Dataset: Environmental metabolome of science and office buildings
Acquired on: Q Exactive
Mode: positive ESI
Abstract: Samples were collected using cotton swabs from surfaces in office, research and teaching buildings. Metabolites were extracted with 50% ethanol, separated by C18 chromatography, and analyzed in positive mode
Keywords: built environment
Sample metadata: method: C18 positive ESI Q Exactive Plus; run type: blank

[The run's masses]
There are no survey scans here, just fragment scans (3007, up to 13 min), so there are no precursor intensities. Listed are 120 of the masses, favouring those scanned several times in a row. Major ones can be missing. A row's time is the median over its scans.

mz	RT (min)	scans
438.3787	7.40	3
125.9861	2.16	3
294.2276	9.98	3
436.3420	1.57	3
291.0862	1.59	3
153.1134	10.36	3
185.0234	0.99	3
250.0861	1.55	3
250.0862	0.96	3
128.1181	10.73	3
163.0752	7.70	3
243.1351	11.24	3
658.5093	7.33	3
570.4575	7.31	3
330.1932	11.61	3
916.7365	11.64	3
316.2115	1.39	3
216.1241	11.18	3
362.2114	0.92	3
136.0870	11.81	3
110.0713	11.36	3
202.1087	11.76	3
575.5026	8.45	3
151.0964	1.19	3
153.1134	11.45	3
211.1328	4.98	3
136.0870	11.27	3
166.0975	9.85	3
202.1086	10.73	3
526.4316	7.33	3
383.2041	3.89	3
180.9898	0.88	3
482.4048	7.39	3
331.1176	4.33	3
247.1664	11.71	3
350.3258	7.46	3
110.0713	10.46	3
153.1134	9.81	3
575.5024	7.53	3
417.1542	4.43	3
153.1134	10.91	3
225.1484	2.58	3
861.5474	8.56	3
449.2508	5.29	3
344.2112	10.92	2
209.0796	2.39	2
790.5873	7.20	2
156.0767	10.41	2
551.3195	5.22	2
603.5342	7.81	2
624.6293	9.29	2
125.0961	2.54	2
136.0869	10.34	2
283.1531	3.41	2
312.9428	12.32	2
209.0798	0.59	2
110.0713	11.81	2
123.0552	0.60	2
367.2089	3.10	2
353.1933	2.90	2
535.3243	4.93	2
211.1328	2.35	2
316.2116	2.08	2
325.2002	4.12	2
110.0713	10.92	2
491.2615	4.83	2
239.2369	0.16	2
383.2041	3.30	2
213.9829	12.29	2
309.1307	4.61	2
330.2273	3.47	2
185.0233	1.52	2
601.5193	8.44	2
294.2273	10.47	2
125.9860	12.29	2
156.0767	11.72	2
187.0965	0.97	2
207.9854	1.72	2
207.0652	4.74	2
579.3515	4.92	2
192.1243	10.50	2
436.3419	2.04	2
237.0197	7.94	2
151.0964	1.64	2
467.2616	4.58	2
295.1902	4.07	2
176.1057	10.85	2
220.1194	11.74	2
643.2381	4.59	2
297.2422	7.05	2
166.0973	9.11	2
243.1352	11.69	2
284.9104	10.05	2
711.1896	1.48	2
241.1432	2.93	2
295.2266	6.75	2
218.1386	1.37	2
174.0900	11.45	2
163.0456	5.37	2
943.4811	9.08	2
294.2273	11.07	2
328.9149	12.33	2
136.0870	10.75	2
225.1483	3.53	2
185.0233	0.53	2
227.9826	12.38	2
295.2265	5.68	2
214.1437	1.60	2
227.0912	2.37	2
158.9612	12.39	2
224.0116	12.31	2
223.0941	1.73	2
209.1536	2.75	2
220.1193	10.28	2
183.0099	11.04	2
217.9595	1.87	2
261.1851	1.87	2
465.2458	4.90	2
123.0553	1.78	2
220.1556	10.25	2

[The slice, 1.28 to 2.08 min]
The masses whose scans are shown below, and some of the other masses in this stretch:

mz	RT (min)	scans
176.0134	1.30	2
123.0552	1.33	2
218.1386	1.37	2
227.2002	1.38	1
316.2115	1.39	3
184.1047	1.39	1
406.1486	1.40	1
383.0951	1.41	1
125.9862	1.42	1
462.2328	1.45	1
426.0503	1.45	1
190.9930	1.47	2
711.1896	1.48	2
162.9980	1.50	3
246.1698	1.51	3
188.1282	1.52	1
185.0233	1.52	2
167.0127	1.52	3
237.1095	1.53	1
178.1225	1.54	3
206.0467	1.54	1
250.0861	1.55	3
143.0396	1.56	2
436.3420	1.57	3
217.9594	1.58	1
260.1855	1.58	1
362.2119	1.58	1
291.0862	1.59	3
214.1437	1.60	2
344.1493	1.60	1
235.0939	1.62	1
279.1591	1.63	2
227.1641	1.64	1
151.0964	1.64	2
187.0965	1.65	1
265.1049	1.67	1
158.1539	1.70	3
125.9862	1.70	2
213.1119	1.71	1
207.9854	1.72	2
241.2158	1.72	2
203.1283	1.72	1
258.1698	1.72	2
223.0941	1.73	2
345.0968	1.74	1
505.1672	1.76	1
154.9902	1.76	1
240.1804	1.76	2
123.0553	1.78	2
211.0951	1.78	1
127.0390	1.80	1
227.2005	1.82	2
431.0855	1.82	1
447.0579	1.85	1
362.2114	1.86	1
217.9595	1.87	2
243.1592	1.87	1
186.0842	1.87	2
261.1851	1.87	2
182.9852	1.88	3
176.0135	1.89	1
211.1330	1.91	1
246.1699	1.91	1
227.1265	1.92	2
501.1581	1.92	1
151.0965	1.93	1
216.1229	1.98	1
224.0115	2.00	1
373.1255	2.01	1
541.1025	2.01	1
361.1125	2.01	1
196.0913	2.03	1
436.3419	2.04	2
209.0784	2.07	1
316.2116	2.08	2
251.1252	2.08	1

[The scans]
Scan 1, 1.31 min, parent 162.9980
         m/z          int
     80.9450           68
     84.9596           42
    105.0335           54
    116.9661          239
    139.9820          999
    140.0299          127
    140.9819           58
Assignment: Likely inorganic or metal-containing ion.

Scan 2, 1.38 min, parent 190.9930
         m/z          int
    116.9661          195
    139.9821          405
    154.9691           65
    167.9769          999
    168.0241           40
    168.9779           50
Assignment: Likely inorganic or metal-containing ion.

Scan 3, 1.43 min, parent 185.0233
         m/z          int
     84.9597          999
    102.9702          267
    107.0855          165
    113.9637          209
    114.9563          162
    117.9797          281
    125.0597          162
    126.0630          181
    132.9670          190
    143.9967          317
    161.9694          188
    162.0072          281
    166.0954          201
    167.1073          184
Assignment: Formula: undetermined. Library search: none.

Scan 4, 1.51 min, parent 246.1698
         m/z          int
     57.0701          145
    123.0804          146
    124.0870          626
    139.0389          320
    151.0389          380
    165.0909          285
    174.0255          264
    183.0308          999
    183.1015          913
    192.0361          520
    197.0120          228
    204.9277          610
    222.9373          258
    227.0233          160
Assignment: Ion C12H24NO4+, likely [M+NH4]+ of C12H20O4; structure open. Much of the strong signal is not assigned to this ion.

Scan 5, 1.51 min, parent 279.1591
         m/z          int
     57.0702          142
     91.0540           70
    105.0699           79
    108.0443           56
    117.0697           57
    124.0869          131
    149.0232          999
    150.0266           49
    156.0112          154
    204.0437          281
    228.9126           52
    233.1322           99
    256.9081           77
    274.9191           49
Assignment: Ion formula C16H23O4+; adduct and structure open. This scan alone may not settle the call.
Possible structures for C16H22O4 [M+H]+ (probability): Octyl hydrogen phthalate, CCCCCCCCOC(=O)c1ccccc1C(=O)O, p=30% | Diisobutyl phthalate, CC(C)COC(=O)c1ccccc1C(=O)OCC(C)C, p=6% | MEHP, CCCCC(CC)COC(=O)c1ccccc1C(=O)O, p=6% | Dibutyl phthalate, CCCCOC(=O)c1ccccc1C(=O)OCCCC, p=4% | none of these, p=54%
Annotated peaks: 57.0702: C4H9+ | 91.0540: C7H7+ | 105.0699: C8H9+ | 117.0697: C9H9+ | 149.0232: C8H5O3+

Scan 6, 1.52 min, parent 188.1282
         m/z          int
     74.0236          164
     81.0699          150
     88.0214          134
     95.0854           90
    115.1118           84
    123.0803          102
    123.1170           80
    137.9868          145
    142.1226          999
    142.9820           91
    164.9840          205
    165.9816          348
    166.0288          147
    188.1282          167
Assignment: Ion C9H18NO3+, likely [M+H]+ of C9H17NO3; structure open. Likely class: Carboxylic acids and derivatives.
Annotated peaks: 74.0236: C2H4NO2+ | 81.0699: C6H9+ | 95.0854: C7H11+ loss of C2H7NO3 | 115.1118: C7H15O+ loss of C2H3NO2 | 123.0803: C8H11O+ | 142.1226: C8H16NO+ loss of CH2O2 | 188.1282: precursor

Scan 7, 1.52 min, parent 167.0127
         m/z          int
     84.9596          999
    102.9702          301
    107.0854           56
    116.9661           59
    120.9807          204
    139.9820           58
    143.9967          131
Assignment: Likely inorganic or metal-containing ion.

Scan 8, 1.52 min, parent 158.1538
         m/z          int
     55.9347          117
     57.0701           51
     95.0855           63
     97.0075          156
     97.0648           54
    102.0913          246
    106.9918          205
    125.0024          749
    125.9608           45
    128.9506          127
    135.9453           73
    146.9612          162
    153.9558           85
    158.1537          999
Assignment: Best ion formula, uncertain: C9H20NO+. Much of the strong signal is not assigned to this ion.

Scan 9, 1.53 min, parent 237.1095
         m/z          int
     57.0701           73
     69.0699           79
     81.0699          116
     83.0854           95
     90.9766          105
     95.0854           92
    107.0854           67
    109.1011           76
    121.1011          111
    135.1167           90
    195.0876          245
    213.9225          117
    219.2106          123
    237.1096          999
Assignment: Best ion formula, uncertain: C11H18NaO4+. This spectrum alone may not be enough to confirm it.
Annotated peaks: 57.0701: C4H9+ | 69.0699: C5H9+ | 81.0699: C6H9+ | 83.0854: C6H11+ | 95.0854: C7H11+ | 107.0854: C8H11+ | 109.1011: C8H13+ | 135.1167: C10H15+ | 237.1096: precursor

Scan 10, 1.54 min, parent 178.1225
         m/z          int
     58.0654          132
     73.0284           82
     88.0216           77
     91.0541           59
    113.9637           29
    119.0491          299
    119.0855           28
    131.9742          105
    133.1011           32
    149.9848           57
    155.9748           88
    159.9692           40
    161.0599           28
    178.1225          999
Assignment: Ion C11H16NO+, likely [M+H]+ of C11H15NO; structure open.
Annotated peaks: 58.0654: C3H8N+ | 91.0541: C7H7+ loss of C4H9NO | 119.0491: C8H7O+ loss of C3H9N | 119.0855: C9H11+ loss of C2H5NO | 133.1011: C10H13+ loss of CH3NO | 178.1225: precursor

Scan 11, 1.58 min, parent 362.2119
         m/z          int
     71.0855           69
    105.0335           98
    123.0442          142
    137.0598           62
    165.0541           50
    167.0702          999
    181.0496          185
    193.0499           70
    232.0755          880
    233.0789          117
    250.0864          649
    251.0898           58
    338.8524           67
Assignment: Best ion formula, uncertain: C24H28NO2+. Likely class: Benzene and substituted derivatives.
Annotated peaks: 71.0855: C5H11+ | 105.0335: C7H5O+ | 123.0442: C7H7O2+ | 137.0598: C8H9O2+ | 232.0755: C16H10NO+ | 250.0864: C16H12NO2+

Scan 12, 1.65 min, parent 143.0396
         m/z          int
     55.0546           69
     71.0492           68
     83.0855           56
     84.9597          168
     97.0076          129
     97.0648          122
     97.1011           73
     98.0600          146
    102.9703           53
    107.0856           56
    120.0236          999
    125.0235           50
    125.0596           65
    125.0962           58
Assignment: Small ions: 98.0600 C5H8NO+, 97.0648 C6H9O+, 71.0492 C4H7O+. Formula: undetermined. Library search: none.

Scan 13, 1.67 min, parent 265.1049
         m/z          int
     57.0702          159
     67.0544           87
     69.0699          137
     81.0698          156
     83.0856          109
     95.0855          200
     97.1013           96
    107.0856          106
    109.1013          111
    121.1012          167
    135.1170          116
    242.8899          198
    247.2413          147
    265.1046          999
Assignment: Best ion formula, uncertain: C12H18NaO5+. This scan alone may not settle the call.
Annotated peaks: 57.0702: C4H9+ | 67.0544: C5H7+ | 69.0699: C5H9+ | 81.0698: C6H9+ | 83.0856: C6H11+ | 95.0855: C7H11+ | 97.1013: C7H13+ | 107.0856: C8H11+ | 109.1013: C8H13+ | 135.1170: C10H15+ | 265.1046: precursor

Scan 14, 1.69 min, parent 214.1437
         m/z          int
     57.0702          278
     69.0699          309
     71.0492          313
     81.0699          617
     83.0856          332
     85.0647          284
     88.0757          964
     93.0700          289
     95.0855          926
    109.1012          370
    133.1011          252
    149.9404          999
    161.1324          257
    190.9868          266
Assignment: Ion formula C11H20NO3+; adduct and structure open.
Annotated peaks: 57.0702: C4H9+ | 69.0699: C5H9+ | 71.0492: C4H7O+ | 81.0699: C6H9+ | 83.0856: C6H11+ | 85.0647: C5H9O+ | 93.0700: C7H9+ | 95.0855: C7H11+ | 109.1012: C8H13+ | 133.1011: C10H13+

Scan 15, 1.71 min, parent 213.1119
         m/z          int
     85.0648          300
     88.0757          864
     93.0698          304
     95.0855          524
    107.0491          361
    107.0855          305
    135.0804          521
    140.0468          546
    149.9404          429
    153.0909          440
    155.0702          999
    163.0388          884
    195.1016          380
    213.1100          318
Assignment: Ion C11H17O4+, likely [M+H]+ of C11H16O4; structure open. This scan alone may not settle the call.
Annotated peaks: 85.0648: C5H9O+ | 93.0698: C7H9+ | 95.0855: C7H11+ | 107.0491: C7H7O+ | 107.0855: C8H11+ | 135.0804: C9H11O+ loss of C2H6O3 | 140.0468: C7H8O3+• | 153.0909: C9H13O2+ loss of C2H4O2 | 155.0702: C8H11O3+ loss of C3H6O | 195.1016: C11H15O3+ loss of H2O | 213.1100: precursor

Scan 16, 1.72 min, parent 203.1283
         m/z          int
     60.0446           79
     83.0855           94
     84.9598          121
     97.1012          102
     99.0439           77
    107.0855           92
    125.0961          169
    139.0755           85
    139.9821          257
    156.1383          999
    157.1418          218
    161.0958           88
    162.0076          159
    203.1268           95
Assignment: Best ion formula, uncertain: C10H19O4+. This scan alone may not settle the call. Much of the strong signal is not assigned to this ion.

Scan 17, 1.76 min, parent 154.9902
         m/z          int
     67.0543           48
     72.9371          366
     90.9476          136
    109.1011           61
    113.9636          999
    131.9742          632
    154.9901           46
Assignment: Likely inorganic or metal-containing ion.

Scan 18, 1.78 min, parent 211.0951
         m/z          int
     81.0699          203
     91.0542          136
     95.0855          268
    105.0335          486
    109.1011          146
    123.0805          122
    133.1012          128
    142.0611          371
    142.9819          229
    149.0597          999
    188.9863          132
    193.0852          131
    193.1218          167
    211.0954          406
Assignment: Losses from the precursor: H2O to 193.0852. Small ions: 142.0611 C5H8N3O2+, 133.1012 C10H13+, 123.0805 C8H11O+, 109.1011 C8H13+, 95.0855 C7H11+, 91.0542 C7H7+, 81.0699 C6H9+. Formula: undetermined. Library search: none.

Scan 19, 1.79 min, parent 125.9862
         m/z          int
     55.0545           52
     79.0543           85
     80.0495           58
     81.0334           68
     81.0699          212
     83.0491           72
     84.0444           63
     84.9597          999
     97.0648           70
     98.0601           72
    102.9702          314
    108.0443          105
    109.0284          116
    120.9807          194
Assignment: Likely calcium adduct ion: CaC3H4NO2+.

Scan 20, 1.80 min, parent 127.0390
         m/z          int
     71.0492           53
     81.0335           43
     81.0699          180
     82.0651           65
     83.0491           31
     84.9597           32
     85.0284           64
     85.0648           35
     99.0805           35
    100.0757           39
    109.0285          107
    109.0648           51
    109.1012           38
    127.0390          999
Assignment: Ion formula C6H7O3+; adduct and structure open.

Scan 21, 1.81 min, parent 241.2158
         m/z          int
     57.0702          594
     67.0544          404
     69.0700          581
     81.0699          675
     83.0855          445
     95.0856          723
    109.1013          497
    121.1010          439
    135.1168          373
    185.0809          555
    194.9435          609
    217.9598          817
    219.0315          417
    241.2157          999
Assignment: Ion formula C15H29O2+; adduct and structure open.
Annotated peaks: 57.0702: C4H9+ | 67.0544: C5H7+ | 69.0700: C5H9+ | 81.0699: C6H9+ | 83.0855: C6H11+ | 95.0856: C7H11+ | 109.1013: C8H13+ | 241.2157: precursor

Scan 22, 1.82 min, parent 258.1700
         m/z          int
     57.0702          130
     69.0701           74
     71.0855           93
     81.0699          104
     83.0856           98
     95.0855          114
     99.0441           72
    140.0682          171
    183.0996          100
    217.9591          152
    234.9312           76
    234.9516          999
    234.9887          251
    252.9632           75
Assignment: Best ion formula, uncertain: C13H24NO4+. Much of the strong signal is not assigned to this ion.

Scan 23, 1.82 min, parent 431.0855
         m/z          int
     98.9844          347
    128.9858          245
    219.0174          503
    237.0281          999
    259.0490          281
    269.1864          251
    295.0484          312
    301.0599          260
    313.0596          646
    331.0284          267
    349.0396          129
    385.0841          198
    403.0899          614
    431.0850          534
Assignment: Likely metal adduct ion.

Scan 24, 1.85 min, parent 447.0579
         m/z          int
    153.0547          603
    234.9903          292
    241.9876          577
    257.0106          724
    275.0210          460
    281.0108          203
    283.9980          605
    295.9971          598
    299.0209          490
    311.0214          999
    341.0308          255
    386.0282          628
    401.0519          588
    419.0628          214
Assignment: Losses from the precursor: CO to 419.0628, CH2O2 to 401.0519. Small ions: 153.0547 C8H9O3+. Formula candidates: C16H16N4NaO8S+ 0.19. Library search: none.

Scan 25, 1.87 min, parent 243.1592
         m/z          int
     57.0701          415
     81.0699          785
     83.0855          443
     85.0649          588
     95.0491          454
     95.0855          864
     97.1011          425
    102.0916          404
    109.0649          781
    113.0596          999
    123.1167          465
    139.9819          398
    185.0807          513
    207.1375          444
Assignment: Ion C13H23O4+, likely [M+H]+ of C13H22O4; structure open.
Annotated peaks: 57.0701: C4H9+ | 81.0699: C6H9+ | 83.0855: C6H11+ | 85.0649: C5H9O+ | 95.0491: C6H7O+ | 95.0855: C7H11+ | 97.1011: C7H13+ | 109.0649: C7H9O+ | 113.0596: C6H9O2+ | 123.1167: C9H15+ | 185.0807: C9H13O4+ loss of C4H10 | 207.1375: C13H19O2+ loss of 2 H2O

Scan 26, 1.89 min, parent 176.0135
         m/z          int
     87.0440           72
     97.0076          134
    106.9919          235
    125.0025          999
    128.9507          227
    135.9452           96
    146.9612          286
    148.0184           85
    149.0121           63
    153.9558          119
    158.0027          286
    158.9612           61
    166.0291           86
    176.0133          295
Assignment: Losses from the precursor: H2O to 158.0027. Formula: undetermined. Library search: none.

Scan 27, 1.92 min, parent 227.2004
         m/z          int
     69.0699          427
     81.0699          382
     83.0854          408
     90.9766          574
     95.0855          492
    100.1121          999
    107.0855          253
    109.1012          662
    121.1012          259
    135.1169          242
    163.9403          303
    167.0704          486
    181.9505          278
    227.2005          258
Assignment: Ion formula C14H27O2+; adduct and structure open.
Annotated peaks: 69.0699: C5H9+ | 81.0699: C6H9+ | 83.0854: C6H11+ | 95.0855: C7H11+ | 107.0855: C8H11+ | 109.1012: C8H13+ | 227.2005: precursor

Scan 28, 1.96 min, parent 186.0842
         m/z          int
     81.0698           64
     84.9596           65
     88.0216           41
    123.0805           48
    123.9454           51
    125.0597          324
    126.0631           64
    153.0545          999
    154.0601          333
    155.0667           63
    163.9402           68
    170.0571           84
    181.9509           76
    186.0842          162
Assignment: Ion C9H13O4+, likely [M+H]+ of C9H12O4; structure open. What was isolated is the M+1 isotope of that ion.

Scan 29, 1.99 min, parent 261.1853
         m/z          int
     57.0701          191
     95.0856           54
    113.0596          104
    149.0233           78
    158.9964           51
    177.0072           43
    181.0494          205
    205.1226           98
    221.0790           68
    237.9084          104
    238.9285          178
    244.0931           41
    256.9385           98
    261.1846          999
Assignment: Best ion formula, uncertain: C17H25O2+. This scan alone may not settle the call.

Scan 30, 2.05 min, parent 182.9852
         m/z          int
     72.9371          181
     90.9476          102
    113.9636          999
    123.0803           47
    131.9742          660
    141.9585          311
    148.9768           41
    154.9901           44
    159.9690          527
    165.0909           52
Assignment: Likely inorganic or metal-containing ion.

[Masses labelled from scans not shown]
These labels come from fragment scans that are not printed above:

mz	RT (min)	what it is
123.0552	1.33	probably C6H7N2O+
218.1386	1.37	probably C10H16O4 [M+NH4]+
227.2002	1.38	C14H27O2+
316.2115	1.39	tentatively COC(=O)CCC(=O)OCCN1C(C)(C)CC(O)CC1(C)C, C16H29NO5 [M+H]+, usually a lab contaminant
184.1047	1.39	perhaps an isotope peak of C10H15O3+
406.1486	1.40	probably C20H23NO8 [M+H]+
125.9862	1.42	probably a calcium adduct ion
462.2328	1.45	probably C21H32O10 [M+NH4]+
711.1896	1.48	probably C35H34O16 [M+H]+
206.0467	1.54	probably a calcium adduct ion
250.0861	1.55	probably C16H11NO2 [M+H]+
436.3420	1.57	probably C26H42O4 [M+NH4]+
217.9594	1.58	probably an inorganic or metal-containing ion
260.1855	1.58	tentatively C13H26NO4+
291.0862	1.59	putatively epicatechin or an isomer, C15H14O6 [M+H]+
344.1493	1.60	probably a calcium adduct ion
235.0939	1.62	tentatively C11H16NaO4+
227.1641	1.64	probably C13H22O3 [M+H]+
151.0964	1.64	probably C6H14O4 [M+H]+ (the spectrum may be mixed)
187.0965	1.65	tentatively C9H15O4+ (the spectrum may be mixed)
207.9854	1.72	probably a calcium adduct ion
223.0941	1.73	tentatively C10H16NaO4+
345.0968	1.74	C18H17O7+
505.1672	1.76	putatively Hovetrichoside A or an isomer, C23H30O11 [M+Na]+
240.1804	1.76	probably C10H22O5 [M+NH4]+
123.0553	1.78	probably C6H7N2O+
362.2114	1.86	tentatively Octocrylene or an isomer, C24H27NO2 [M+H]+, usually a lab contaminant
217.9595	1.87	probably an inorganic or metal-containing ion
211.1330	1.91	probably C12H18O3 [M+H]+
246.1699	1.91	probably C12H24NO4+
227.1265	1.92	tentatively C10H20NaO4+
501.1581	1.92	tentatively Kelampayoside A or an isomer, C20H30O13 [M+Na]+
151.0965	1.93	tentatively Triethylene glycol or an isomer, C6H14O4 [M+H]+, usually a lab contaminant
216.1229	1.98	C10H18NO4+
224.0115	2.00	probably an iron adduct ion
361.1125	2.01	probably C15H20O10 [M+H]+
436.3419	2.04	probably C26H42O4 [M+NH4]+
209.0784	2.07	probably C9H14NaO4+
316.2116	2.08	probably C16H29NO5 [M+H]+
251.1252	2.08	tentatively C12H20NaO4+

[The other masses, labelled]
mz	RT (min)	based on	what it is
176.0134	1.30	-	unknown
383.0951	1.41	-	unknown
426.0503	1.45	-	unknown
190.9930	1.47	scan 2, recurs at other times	probably an inorganic or metal-containing ion (perhaps background, or a peak's tail)
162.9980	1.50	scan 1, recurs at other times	probably an inorganic or metal-containing ion (perhaps background, or a peak's tail)
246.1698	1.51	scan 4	probably C12H20O4 [M+NH4]+ (the spectrum may be mixed)
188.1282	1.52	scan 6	probably C9H17NO3 [M+H]+
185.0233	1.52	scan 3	unknown
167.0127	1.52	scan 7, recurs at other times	probably an inorganic or metal-containing ion (perhaps background, or a peak's tail)
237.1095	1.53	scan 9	tentatively C11H18NaO4+
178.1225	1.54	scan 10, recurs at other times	probably C11H15NO [M+H]+ (perhaps background, or a peak's tail)
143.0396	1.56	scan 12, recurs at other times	unknown (perhaps background, or a peak's tail)
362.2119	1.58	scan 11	tentatively C24H28NO2+
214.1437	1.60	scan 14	C11H20NO3+
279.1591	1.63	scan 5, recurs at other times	probably C16H23O4+ (perhaps background, or a peak's tail)
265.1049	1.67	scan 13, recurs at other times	tentatively C12H18NaO5+ (perhaps background, or a peak's tail)
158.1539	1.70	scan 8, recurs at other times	tentatively C9H20NO+ (the spectrum may be mixed) (perhaps background, or a peak's tail)
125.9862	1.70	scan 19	probably a calcium adduct ion
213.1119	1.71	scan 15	probably C11H16O4 [M+H]+
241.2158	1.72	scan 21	C15H29O2+
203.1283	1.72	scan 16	tentatively C10H19O4+ (the spectrum may be mixed)
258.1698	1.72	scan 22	tentatively C13H24NO4+ (the spectrum may be mixed)
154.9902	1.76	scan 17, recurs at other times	probably an inorganic or metal-containing ion (perhaps background, or a peak's tail)
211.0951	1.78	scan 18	unknown
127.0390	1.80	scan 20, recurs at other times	probably C6H7O3+ (perhaps background, or a peak's tail)
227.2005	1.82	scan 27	C14H27O2+
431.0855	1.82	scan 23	probably a metal adduct ion
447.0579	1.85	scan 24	unknown
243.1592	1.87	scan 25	probably C13H22O4 [M+H]+
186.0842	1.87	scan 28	perhaps an isotope peak of C9H13O4+
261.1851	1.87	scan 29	tentatively C17H25O2+
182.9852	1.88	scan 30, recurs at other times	probably an inorganic or metal-containing ion (perhaps background, or a peak's tail)
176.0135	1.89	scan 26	unknown
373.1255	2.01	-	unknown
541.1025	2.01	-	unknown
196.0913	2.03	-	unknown